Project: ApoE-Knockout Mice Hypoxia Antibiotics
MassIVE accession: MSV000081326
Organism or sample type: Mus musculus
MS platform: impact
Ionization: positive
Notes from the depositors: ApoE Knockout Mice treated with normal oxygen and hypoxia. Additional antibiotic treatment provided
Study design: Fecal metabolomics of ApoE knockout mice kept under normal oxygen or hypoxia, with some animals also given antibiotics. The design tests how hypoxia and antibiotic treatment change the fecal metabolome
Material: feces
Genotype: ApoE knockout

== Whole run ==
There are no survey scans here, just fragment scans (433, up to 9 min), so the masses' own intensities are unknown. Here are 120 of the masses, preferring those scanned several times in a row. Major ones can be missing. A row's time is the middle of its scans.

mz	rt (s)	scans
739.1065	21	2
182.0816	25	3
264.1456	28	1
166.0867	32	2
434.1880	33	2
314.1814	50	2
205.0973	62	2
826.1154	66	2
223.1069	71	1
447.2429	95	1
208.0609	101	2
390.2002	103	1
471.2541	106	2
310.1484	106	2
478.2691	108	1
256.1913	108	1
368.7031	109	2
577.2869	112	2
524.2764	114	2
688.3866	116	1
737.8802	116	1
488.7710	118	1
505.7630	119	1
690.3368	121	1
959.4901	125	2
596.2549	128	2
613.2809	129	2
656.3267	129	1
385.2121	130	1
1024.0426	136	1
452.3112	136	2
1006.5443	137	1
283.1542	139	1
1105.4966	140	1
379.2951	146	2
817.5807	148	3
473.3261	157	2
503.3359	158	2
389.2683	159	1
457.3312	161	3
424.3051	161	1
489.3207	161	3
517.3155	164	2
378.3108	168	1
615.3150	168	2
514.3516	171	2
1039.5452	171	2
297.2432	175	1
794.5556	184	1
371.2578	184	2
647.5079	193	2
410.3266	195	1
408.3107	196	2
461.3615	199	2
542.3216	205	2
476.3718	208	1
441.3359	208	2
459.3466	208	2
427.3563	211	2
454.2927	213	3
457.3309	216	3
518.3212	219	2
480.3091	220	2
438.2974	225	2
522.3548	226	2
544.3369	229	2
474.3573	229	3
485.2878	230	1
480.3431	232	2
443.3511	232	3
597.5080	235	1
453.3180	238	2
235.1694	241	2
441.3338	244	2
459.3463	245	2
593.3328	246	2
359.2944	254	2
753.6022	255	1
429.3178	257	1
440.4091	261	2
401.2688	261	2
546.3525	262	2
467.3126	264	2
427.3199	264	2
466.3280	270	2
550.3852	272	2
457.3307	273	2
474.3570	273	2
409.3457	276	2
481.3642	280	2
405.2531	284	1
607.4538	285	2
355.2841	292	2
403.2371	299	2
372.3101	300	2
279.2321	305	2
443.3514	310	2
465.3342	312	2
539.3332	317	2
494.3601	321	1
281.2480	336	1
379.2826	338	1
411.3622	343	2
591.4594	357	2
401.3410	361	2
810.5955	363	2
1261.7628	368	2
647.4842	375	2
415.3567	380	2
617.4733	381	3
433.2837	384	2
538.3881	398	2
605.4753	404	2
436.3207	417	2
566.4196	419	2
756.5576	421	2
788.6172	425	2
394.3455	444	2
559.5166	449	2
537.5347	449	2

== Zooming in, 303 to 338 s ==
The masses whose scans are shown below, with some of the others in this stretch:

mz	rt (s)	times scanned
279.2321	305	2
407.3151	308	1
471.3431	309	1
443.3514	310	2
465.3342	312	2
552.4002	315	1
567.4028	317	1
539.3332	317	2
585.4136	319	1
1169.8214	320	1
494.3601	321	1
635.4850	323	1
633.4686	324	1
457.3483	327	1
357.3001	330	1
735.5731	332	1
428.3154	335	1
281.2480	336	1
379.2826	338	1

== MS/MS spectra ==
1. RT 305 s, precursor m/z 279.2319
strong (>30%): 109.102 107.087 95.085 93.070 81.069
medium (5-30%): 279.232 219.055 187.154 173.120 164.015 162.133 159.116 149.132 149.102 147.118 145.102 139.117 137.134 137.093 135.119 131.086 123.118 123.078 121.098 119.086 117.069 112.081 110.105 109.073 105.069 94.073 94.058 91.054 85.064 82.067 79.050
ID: Probably FA 18:3, C18H30O2, as [M+H]+. Confidence 0.77.
Fragment ions: m/z 81.069 C6H9+ loss of C12H22O2; m/z 85.064 C5H9O+ loss of C13H22O; m/z 91.054 C7H7+ loss of C11H24O2; m/z 93.070 C7H9+ loss of C11H22O2; m/z 95.085 C7H11+ loss of C11H20O2; m/z 105.069 C8H9+ loss of C10H22O2; m/z 109.102 C8H13+ loss of C10H18O2; m/z 119.086 C9H11+ loss of C9H20O2; m/z 123.118 C9H15+ loss of C9H16O2; m/z 131.086 C10H11+; m/z 147.118 C11H15+ loss of C7H16O2; m/z 149.132 C11H17+ loss of C7H14O2; m/z 279.232 C18H31O2+ precursor

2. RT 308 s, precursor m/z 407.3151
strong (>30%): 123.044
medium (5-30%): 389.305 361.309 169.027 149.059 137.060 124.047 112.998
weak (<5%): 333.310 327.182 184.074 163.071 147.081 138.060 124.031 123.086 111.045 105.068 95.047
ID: Ion C25H43O4+, likely [M+H]+ of C25H42O4; structure open. Confidence 0.79.
Fragment ions: m/z 123.044 C7H7O2+; m/z 137.060 C8H9O2+; m/z 149.059 C9H9O2+; m/z 361.309 C24H41O2+ loss of CH2O2; m/z 389.305 C25H41O3+ loss of H2O

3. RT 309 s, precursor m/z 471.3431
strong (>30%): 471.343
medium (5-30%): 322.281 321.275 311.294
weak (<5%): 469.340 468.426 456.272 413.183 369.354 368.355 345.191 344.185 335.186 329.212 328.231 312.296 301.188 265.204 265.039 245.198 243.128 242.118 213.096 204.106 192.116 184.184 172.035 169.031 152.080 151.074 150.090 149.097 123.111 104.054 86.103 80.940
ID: Ion formula probably C30H47O4+. This spectrum alone may not be enough to confirm it.

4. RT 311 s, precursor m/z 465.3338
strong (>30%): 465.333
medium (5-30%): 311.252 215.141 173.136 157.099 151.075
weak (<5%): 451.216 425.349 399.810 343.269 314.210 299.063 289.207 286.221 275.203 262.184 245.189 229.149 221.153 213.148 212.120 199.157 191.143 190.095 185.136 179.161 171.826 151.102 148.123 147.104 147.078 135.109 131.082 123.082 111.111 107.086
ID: The ion is C29H46NaO3+. Another ion of the same compound would help confirm this.

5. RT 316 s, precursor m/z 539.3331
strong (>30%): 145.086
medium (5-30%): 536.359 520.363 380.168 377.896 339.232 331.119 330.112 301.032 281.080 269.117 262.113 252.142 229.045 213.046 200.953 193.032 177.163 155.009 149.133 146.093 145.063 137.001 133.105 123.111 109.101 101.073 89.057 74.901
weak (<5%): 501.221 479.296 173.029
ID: Ion formula probably C26H52O9P+.
Fragment ions: m/z 109.101 C8H13+; m/z 137.001 C3H6O4P+; m/z 145.086 C7H13O3+; m/z 149.133 C11H17+; m/z 177.163 C13H21+

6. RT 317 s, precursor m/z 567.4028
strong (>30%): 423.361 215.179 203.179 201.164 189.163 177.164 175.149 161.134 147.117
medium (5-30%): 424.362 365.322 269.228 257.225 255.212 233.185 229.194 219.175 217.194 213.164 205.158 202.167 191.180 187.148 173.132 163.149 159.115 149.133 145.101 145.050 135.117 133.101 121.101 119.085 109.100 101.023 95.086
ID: The ion is C36H55O5+. Confidence 1.00.
Fragment ions: m/z 95.086 C7H11+; m/z 101.023 C4H5O3+; m/z 109.100 C8H13+; m/z 119.085 C9H11+; m/z 121.101 C9H13+; m/z 133.101 C10H13+; m/z 135.117 C10H15+; m/z 145.050 C6H9O4+; m/z 145.101 C11H13+; m/z 147.117 C11H15+; m/z 149.133 C11H17+; m/z 161.134 C12H17+; m/z 163.149 C12H19+; m/z 173.132 C13H17+; m/z 175.149 C13H19+; m/z 177.164 C13H21+; m/z 187.148 C14H19+; m/z 189.163 C14H21+; m/z 191.180 C14H23+; m/z 201.164 C15H21+; m/z 203.179 C15H23+; m/z 205.158 C14H21O+; m/z 213.164 C16H21+; m/z 215.179 C16H23+; m/z 217.194 C16H25+; m/z 219.175 C15H23O+; m/z 229.194 C17H25+; m/z 255.212 C19H27+; m/z 257.225 C19H29+; m/z 269.228 C20H29+; m/z 365.322 C27H41+; m/z 423.361 C30H47O+ loss of C6H8O4

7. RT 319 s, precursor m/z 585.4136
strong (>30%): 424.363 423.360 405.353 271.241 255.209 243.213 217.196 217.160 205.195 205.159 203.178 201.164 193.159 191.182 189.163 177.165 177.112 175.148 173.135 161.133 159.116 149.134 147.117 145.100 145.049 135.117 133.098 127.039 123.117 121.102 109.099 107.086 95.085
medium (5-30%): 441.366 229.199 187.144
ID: Ion formula probably C36H57O6+. Another ion of the same compound would help confirm this. Confidence 0.73.
Fragment ions: m/z 95.085 C7H11+; m/z 107.086 C8H11+; m/z 121.102 C9H13+; m/z 123.117 C9H15+; m/z 127.039 C6H7O3+; m/z 135.117 C10H15+; m/z 145.049 C6H9O4+; m/z 145.100 C11H13+; m/z 147.117 C11H15+; m/z 149.134 C11H17+; m/z 159.116 C12H15+; m/z 161.133 C12H17+; m/z 175.148 C13H19+; m/z 177.165 C13H21+; m/z 189.163 C14H21+; m/z 193.159 C13H21O+; m/z 201.164 C15H21+; m/z 203.178 C15H23+; m/z 205.159 C14H21O+; m/z 205.195 C15H25+; m/z 217.160 C15H21O+; m/z 217.196 C16H25+; m/z 255.209 C19H27+; m/z 271.241 C20H31+; m/z 405.353 C30H45+ loss of C6H12O6; m/z 423.360 C30H47O+ loss of C6H10O5

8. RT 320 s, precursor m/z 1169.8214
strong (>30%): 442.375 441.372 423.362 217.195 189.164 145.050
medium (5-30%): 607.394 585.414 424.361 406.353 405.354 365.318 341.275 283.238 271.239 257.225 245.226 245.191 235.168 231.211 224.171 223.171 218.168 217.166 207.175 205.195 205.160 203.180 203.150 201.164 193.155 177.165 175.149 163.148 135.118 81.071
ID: Ion formula probably C72H113O12+. Confidence 0.52.
Fragment ions: m/z 145.050 C6H9O4+; m/z 163.148 C12H19+; m/z 175.149 C13H19+; m/z 189.164 C14H21+; m/z 201.164 C15H21+; m/z 203.180 C15H23+; m/z 205.160 C14H21O+; m/z 205.195 C15H25+; m/z 207.175 C14H23O+; m/z 217.195 C16H25+; m/z 231.211 C17H27+; m/z 235.168 C15H23O2+; m/z 245.191 C17H25O+; m/z 245.226 C18H29+; m/z 257.225 C19H29+; m/z 365.318 C27H41+; m/z 405.354 C30H45+; m/z 423.362 C30H47O+; m/z 441.372 C30H49O2+

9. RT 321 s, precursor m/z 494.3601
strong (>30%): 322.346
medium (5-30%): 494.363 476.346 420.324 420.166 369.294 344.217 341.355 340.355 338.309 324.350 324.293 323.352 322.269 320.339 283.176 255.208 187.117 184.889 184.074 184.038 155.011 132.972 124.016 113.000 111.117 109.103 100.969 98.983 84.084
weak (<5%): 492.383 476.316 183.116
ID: Level 3: C25H52NO6P | [M+H]+ | LPE O-20:1 or isomer. Double-bond position and branching are not determined.
Fragment ions: m/z 155.011 C3H8O5P+; m/z 322.346 C22H44N+ loss of C3H9O6P; m/z 340.355 C22H46NO+ loss of C3H7O5P; m/z 420.324 C22H47NO4P+ loss of C3H6O2; m/z 494.363 C25H53NO6P+ precursor

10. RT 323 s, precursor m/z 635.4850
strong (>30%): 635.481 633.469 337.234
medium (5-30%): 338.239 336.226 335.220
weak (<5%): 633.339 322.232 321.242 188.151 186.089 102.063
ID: Candidate ion formulas, none certain: C33H67N2O9+, score 0.10. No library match.

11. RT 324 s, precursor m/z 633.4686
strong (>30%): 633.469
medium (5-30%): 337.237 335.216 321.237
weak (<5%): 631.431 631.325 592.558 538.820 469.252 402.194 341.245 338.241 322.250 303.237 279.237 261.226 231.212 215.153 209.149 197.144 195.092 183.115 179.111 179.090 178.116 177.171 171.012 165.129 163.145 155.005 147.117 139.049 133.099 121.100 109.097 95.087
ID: Ion formula probably C36H66NaO7+. This scan alone may not settle the call.

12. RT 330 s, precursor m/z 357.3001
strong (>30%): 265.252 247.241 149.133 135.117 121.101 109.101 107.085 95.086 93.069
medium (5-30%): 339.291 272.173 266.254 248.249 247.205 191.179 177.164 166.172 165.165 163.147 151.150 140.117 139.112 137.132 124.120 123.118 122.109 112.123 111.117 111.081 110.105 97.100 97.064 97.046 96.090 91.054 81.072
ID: C21H40O4, [M+H]+: MG 18:1 or an isomer (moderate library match). The chain is known only by its carbons and double bonds.
Fragment ions: m/z 95.086 C7H11+; m/z 97.064 C6H9O+; m/z 97.100 C7H13+; m/z 107.085 C8H11+; m/z 109.101 C8H13+; m/z 111.081 C7H11O+; m/z 111.117 C8H15+; m/z 121.101 C9H13+; m/z 135.117 C10H15+; m/z 137.132 C10H17+; m/z 139.112 C9H15O+; m/z 149.133 C11H17+; m/z 163.147 C12H19+; m/z 177.164 C13H21+; m/z 191.179 C14H23+; m/z 247.241 C18H31+; m/z 265.252 C18H33O+ loss of C3H8O3; m/z 339.291 C21H39O3+ loss of H2O

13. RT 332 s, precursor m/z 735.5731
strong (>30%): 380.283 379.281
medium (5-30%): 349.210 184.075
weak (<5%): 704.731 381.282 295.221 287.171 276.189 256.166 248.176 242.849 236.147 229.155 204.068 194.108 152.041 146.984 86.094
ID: Appears at about the same time as scan 12, and together they fit one molecule, C21H40O4, as [M+H]+ there and [2M+Na]+ here. So this ion is probably C42H80NaO8+.
Fragment ions: m/z 379.281 C21H40NaO4+; m/z 381.282 C26H37O2+

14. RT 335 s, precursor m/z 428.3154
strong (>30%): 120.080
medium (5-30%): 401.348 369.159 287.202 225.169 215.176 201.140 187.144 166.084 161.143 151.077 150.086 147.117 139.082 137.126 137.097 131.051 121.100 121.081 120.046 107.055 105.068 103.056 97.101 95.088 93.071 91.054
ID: A weak lead: FA 18:2 amide of phenylalanine, C27H41NO3, [M+H]+. Confidence 0.50.
Fragment ions: m/z 91.054 C7H7+; m/z 97.101 C7H13+; m/z 120.046 C7H6NO+; m/z 120.080 C8H10N+; m/z 121.100 C9H13+; m/z 137.097 C9H13O+; m/z 147.117 C11H15+; m/z 287.202 C19H27O2+ loss of C8H15NO

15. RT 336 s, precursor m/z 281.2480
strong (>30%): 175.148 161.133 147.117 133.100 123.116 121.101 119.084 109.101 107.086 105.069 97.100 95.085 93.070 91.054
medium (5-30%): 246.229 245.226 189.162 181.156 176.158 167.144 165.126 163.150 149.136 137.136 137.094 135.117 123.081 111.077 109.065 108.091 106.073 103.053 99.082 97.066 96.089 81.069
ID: Tentative: FA 18:2 (C18H32O2, [M+H]+). The chain is known only by its carbons and double bonds.
Fragment ions: m/z 81.069 C6H9+; m/z 91.054 C7H7+; m/z 93.070 C7H9+ loss of C11H24O2; m/z 95.085 C7H11+ loss of C11H22O2; m/z 97.066 C6H9O+ loss of C12H24O; m/z 97.100 C7H13+ loss of C11H20O2; m/z 105.069 C8H9+; m/z 107.086 C8H11+ loss of C10H22O2; m/z 109.101 C8H13+ loss of C10H20O2; m/z 119.084 C9H11+; m/z 121.101 C9H13+ loss of C9H20O2; m/z 123.081 C8H11O+ loss of C10H22O; m/z 123.116 C9H15+ loss of C9H18O2; m/z 133.100 C10H13+; m/z 135.117 C10H15+ loss of C8H18O2; m/z 147.117 C11H15+; m/z 245.226 C18H29+ loss of 2 H2O

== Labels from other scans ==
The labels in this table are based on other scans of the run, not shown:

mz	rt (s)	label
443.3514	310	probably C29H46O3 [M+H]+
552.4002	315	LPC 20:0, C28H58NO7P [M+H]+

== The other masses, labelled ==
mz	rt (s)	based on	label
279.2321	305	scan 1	likely FA 18:3, C18H30O2 [M+H]+
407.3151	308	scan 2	probably C25H42O4 [M+H]+
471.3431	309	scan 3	tentatively C30H47O4+
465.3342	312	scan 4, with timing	probably [M+Na]+ of the molecule that gives 443.3514 (C29H46O3)
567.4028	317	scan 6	C36H55O5+
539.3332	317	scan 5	tentatively C26H52O9P+
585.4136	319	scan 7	tentatively C36H57O6+
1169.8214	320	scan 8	tentatively C72H113O12+
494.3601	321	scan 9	tentatively LPE O-20:1 or an isomer, C25H52NO6P [M+H]+
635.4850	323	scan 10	not assigned
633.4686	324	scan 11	tentatively C36H66NaO7+
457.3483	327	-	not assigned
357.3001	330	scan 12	tentatively MG 18:1 or an isomer, C21H40O4 [M+H]+
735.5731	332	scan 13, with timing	probably [2M+Na]+ of the molecule that gives 357.3001 (tentatively MG 18:1 or an isomer)
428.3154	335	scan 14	tentatively FA 18:2 amide of phenylalanine, C27H41NO3 [M+H]+
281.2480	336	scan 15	tentatively FA 18:2 or an isomer, C18H32O2 [M+H]+
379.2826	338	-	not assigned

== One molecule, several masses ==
- At 310 s, 2 masses probably come from one molecule, C29H46O3: 443.3514 [M+H]+ and 465.3342 [M+Na]+.
- At 330 s, 2 masses probably come from one molecule, tentatively MG 18:1 or an isomer (C21H40O4): 357.3001 [M+H]+ and 735.5731 [2M+Na]+.